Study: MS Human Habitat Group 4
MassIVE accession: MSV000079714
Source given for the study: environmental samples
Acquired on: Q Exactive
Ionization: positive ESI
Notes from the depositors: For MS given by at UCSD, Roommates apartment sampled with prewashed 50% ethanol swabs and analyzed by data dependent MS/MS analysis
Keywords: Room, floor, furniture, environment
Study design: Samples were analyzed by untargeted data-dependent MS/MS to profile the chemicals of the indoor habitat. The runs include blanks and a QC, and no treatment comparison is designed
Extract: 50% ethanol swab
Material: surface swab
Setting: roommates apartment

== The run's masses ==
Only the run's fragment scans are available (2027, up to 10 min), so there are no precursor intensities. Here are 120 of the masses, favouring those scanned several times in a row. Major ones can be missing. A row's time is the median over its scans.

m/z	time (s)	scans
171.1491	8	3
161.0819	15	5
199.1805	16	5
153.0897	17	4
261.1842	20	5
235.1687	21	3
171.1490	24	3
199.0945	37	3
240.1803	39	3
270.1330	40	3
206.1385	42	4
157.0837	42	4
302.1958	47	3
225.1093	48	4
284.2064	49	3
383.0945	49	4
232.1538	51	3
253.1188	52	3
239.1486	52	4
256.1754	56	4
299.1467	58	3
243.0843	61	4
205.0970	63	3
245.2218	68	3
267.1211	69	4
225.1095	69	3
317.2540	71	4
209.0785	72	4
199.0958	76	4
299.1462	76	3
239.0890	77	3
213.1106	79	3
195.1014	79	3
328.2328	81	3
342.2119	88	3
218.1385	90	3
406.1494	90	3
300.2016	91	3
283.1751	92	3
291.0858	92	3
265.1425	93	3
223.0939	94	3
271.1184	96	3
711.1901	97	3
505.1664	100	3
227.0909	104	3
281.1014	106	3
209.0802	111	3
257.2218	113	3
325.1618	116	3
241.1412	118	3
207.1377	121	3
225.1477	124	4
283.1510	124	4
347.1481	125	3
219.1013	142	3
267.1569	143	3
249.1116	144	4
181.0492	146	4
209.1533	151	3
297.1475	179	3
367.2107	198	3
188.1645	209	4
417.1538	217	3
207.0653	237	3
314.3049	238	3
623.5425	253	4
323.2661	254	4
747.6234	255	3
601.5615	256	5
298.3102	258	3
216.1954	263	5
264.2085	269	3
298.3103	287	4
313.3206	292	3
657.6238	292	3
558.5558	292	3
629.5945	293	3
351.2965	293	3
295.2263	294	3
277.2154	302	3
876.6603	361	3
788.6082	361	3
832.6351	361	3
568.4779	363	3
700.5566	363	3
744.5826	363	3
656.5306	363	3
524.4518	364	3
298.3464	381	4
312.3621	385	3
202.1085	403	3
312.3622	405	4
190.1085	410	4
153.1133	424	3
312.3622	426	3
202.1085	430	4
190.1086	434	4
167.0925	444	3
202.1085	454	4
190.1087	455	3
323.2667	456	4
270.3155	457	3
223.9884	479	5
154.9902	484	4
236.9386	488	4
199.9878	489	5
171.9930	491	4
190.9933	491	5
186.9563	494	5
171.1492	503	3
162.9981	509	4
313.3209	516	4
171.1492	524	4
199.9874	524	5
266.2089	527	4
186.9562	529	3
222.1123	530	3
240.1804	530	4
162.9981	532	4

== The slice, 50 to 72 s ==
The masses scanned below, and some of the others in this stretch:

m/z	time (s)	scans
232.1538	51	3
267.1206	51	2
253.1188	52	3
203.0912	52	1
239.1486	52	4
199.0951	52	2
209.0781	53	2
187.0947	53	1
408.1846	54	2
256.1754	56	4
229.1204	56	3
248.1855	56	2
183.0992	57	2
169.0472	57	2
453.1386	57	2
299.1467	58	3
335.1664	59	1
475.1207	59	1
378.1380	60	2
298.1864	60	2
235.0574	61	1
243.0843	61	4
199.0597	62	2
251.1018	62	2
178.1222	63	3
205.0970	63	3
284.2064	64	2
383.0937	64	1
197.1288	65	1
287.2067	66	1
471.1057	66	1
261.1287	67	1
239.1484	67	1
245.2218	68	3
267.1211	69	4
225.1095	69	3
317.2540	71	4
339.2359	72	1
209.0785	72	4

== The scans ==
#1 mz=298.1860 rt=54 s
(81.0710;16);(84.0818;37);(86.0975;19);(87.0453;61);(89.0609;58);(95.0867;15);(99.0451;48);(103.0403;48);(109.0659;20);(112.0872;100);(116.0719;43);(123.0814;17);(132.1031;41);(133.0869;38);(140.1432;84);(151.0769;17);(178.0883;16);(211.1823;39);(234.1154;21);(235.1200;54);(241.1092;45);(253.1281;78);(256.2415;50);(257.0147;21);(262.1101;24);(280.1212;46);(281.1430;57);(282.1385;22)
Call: Composition C12H28NO7+; not identified further. A better scan would help confirm this.

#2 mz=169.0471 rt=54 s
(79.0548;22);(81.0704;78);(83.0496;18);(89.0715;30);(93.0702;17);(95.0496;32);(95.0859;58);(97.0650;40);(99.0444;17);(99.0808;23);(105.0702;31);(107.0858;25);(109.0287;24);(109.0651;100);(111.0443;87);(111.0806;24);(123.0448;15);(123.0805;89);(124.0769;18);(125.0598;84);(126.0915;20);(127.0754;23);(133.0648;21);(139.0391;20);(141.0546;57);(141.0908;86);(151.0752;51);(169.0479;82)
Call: Tentative composition C6H10NaO4+. A better scan would help confirm this. Much of the strong signal is not assigned to this ion.

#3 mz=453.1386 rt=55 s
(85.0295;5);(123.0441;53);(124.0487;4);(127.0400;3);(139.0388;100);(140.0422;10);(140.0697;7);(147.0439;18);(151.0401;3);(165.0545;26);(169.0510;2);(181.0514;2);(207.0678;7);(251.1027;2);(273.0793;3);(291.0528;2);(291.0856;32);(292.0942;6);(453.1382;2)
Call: Tentatively Catechin 7-O-glucopyranoside, OCC1OC(Oc2cc(O)c3c(c2)OC(c2ccc(O)c(O)c2)C(O)C3)C(O)C(O)C1O or a related isomer (C21H24O11, [M+H]+). Class: Flavonoids.
Peaks:
- 123.0441 C7H7O2+
- 139.0388 C7H7O3+
- 147.0439 C9H7O2+
- 165.0545 C9H9O3+
- 291.0856 C15H15O6+
- 453.1382 precursor

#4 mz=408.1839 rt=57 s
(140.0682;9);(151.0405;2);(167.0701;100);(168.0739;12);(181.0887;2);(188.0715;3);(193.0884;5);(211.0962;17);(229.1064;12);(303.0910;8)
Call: Tentatively COc1cc(CC(O)CO)cc(OC)c1OC1OC(CO)C(O)C(O)C1O or a related isomer (C17H26O10, [M+NH4]+).
Peaks:
- 167.0701 C9H11O3+
- 211.0962 C11H15O4+
- 229.1064 C11H17O5+

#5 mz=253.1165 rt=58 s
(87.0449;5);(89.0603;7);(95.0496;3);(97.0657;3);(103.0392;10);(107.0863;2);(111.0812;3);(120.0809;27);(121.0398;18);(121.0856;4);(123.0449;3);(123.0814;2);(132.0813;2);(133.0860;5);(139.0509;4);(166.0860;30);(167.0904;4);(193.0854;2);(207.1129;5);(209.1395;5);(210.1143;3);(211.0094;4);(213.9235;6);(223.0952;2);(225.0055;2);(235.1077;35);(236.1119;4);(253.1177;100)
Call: C12H17N2O4+; most likely C12H16N2O4 as [M+H]+. No structure assigned.
Peaks:
- 87.0449 C4H7O2+
- 89.0603 C4H9O2+
- 95.0496 C6H7O+
- 97.0657 C6H9O+
- 103.0392 C4H7O3+
- 107.0863 C8H11+
- 111.0812 C7H11O+
- 120.0809 C8H10N+
- 121.0398 C6H5N2O+
- 123.0814 C8H11O+
- 132.0813 C9H10N+
- 133.0860 C6H13O3+
- 139.0509 C6H7N2O2+
- 166.0860 C9H12NO2+ (loss of C3H5NO2)
- 193.0854 C11H13O3+ (loss of CH4N2O)
- 207.1129 C11H15N2O2+ (loss of CH2O2)
- 235.1077 C12H15N2O3+ (loss of H2O)
- 253.1177 precursor

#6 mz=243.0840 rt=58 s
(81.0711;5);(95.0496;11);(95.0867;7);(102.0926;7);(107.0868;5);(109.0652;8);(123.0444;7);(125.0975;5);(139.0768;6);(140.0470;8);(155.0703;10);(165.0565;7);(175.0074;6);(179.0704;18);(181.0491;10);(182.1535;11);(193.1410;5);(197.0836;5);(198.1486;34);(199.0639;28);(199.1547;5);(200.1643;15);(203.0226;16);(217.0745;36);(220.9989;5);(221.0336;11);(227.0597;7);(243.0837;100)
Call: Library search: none. No formula scored well.

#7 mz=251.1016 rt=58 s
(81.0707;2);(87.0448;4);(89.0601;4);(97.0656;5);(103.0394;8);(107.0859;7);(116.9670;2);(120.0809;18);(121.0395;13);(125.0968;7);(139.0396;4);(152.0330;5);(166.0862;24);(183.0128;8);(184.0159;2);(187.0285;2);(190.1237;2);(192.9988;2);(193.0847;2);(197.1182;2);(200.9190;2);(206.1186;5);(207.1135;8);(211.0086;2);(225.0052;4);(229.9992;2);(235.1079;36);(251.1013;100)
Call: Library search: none. Formula candidates: C12H15N2O4+, score 0.25. Fragments with one fitting formula: 139.0396 C7H7O3+, 120.0809 C8H10N+, 107.0859 C8H11+, 103.0394 C4H7O3+, 89.0601 C4H9O2+. Often a marker: 120.0809 (phenylalanine immonium); isomers are possible.

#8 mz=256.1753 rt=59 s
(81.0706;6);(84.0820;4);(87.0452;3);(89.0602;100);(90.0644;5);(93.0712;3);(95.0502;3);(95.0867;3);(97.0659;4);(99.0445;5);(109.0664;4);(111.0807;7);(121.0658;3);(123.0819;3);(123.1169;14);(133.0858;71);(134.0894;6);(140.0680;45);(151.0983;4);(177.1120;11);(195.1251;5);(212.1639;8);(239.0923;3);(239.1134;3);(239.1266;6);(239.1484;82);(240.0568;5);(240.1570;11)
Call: Likely pentaethylene glycol, OCCOCCOCCOCCOCCO (C10H22O6, [M+NH4]+). Class: Organooxygen compounds.
Peaks:
- 81.0706 C6H9+
- 89.0602 C4H9O2+ (piece *CCOCCO)
- 99.0445 C5H7O2+
- 111.0807 C7H11O+
- 123.1169 C9H15+
- 133.0858 C6H13O3+ (piece *CCOCCOCCO)
- 177.1120 C8H17O4+ (piece *CCOCCOCCOCCO)
- 239.1484 C10H23O6+ (loss of NH3)
Structure candidates for C10H22O6 [M+NH4]+, most likely first:
- pentaethylene glycol, OCCOCCOCCOCCOCCO, p=81%
- not listed, p=19%

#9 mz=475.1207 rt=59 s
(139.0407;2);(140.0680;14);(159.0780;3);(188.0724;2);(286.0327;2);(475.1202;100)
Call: Comes out with scan 3, and together they fit one molecule, C21H24O11, as [M+H]+ there and [M+Na]+ here. That would make the ion C21H24NaO11+.

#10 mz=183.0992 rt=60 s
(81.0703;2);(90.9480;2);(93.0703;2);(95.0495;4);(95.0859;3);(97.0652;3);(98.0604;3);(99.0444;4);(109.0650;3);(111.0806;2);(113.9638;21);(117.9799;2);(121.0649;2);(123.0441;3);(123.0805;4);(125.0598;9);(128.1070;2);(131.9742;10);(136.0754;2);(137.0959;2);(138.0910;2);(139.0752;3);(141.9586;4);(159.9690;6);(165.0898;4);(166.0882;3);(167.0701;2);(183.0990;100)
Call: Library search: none. No formula scored well. Mass differences fit H2O to 165.0898. Fragments with one fitting formula: 138.0910 C8H12NO+, 136.0754 C8H10NO+, 125.0598 C7H9O2+, 123.0441 C7H7O2+, 111.0806 C7H11O+, 109.0650 C7H9O+.

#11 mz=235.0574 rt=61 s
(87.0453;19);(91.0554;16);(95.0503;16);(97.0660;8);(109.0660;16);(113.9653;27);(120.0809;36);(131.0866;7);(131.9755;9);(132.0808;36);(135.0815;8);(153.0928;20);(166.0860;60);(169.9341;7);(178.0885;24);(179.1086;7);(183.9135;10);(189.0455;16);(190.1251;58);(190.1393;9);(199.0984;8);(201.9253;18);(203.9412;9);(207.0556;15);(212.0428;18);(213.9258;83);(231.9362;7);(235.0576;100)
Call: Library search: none. No formula scored well.

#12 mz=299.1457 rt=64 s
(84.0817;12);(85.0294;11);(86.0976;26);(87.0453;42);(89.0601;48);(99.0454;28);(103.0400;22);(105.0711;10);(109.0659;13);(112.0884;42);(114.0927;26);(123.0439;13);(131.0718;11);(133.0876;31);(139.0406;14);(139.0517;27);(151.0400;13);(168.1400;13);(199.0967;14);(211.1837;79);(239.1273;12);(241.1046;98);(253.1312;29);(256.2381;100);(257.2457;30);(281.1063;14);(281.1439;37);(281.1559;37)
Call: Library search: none. No formula scored well. Fragments with one fitting formula: 89.0601 C4H9O2+. Often a marker: 89.0601 (polyethylene glycol unit); isomers are possible.

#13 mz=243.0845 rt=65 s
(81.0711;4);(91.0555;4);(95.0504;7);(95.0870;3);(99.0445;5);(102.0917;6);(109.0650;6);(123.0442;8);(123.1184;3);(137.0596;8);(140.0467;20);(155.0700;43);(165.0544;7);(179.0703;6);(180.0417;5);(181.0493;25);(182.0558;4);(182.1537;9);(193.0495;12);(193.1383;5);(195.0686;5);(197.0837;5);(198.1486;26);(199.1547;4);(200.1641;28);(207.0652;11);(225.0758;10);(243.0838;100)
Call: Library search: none. No formula scored well. Fragments with one fitting formula: 155.0700 C8H11O3+, 123.0442 C7H7O2+, 99.0445 C5H7O2+.

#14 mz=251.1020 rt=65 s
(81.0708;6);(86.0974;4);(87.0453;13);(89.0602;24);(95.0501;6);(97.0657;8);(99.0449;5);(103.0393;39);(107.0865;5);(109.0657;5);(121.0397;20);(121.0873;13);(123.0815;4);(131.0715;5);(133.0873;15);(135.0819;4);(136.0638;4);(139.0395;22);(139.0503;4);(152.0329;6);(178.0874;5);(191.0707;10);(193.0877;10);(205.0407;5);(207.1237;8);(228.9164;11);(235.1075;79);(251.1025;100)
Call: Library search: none. Formula candidates: C12H15N2O4+, score 0.48. Fragments with one fitting formula: 139.0395 C7H7O3+, 103.0393 C4H7O3+, 89.0602 C4H9O2+. Often a marker: 89.0602 (polyethylene glycol unit); isomers are possible.

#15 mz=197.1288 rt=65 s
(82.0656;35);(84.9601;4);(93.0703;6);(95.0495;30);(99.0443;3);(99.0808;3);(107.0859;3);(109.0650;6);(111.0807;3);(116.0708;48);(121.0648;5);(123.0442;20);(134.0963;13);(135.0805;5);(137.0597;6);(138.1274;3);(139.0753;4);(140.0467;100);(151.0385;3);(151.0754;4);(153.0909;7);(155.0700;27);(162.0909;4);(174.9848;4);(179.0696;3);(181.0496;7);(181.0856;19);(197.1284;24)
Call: Tentative composition C10H17N2O2+.

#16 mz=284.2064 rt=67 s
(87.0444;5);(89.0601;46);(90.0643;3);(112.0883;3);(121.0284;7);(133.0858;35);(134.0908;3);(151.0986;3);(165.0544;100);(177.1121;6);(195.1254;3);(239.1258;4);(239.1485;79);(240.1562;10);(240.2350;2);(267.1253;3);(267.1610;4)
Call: C12H30NO6+; most likely C12H26O6 as [M+NH4]+. No structure assigned. Class: Organooxygen compounds.
Peaks:
- 87.0444 C4H7O2+
- 89.0601 C4H9O2+
- 133.0858 C6H13O3+
- 239.1485 C10H23O6+ (loss of C2H7N)
Structure candidates for C12H26O6 [M+NH4]+, most likely first:
- 3,6,9,12,15-Pentaoxaheptadecan-1-ol, CCOCCOCCOCCOCCOCCO, p=54%
- not listed, p=46%

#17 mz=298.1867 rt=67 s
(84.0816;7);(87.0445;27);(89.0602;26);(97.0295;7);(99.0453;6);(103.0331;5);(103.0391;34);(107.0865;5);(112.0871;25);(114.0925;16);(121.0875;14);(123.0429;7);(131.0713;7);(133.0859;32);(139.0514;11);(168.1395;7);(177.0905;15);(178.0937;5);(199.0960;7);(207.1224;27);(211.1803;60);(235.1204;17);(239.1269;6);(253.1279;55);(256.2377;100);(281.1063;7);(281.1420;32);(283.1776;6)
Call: Tentative composition C12H28NO7+. A better scan would help confirm this.

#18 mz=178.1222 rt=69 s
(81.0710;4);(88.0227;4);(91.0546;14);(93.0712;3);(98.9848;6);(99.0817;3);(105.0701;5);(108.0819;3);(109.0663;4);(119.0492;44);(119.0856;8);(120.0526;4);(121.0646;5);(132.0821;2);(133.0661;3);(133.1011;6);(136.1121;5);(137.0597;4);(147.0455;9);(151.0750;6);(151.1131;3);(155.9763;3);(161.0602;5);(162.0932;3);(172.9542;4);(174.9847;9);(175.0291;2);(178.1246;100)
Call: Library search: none. Formula candidates: C11H16NO+, score 0.35. Mass differences fit C2H2O to 136.1121, CH3NO to 133.1011, C3H9N to 119.0492. Fragments with one fitting formula: 136.1121 C9H14N+, 133.1011 C10H13+, 121.0646 C8H9O+, 119.0856 C9H11+, 105.0701 C8H9+, 91.0546 C7H7+. Often a marker: 91.0546 (benzyl or tropylium); isomers are possible.

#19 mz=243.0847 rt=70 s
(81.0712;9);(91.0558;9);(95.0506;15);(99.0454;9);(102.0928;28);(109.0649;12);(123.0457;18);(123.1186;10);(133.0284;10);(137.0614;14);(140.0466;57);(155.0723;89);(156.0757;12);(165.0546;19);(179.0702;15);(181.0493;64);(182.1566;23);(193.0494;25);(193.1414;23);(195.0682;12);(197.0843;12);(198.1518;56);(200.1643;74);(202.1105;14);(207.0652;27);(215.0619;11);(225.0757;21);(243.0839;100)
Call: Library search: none. No formula scored well. Mass differences fit H2O to 225.0757, CH2O2 + H2O to 179.0702. Fragments with one fitting formula: 109.0649 C7H9O+.

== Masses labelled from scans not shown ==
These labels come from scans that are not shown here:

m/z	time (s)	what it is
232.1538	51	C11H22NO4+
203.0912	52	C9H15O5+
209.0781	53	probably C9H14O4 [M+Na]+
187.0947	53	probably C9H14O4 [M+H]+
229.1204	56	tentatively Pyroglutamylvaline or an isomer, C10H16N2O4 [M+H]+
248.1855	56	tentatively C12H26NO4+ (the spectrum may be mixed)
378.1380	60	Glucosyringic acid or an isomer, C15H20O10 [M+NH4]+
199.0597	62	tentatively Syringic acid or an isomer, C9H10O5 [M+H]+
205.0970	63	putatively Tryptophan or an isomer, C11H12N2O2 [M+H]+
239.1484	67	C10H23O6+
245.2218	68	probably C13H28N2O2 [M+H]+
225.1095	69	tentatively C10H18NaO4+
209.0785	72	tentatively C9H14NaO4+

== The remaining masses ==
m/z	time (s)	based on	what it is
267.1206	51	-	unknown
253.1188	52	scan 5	probably C12H16N2O4 [M+H]+
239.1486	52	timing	probably [M+H]+ of the molecule that gives 256.1754 (likely pentaethylene glycol), usually a lab contaminant
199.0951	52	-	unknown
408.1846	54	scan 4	tentatively COc1cc(CC(O)CO)cc(OC)c1OC1OC(CO)C(O)C(O)C1O or an isomer, C17H26O10 [M+NH4]+
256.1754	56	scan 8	likely pentaethylene glycol, C10H22O6 [M+NH4]+, usually a lab contaminant
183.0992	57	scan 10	unknown
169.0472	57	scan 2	tentatively C6H10NaO4+ (the spectrum may be mixed)
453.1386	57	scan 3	tentatively Catechin 7-O-glucopyranoside or an isomer, C21H24O11 [M+H]+
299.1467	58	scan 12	unknown
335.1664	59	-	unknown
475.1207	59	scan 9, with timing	probably [M+Na]+ of the molecule that gives 453.1386 (tentatively Catechin 7-O-glucopyranoside or an isomer)
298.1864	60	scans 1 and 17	probably C12H28NO7+
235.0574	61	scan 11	unknown
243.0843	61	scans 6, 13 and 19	unknown
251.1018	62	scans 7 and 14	unknown
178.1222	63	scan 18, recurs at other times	unknown (perhaps background, or a peak's tail)
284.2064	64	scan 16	probably C12H26O6 [M+NH4]+
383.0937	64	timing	probably [M+Na]+ of the molecule that gives 378.1380 (Glucosyringic acid or an isomer)
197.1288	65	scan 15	tentatively C10H17N2O2+
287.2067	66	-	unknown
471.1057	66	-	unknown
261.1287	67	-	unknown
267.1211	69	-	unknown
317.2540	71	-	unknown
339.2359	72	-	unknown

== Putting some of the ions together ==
- At 56 s, 2 masses probably come from one molecule, likely pentaethylene glycol (C10H22O6), usually a lab contaminant: 256.1754 [M+NH4]+ and 239.1486 [M+H]+.
- At 57 s, 2 masses probably come from one molecule, tentatively Catechin 7-O-glucopyranoside or an isomer (C21H24O11): 453.1386 [M+H]+ and 475.1207 [M+Na]+.
- At 60 s, 2 masses probably come from one molecule, Glucosyringic acid or an isomer (C15H20O10): 378.1380 [M+NH4]+ and 383.0937 [M+Na]+.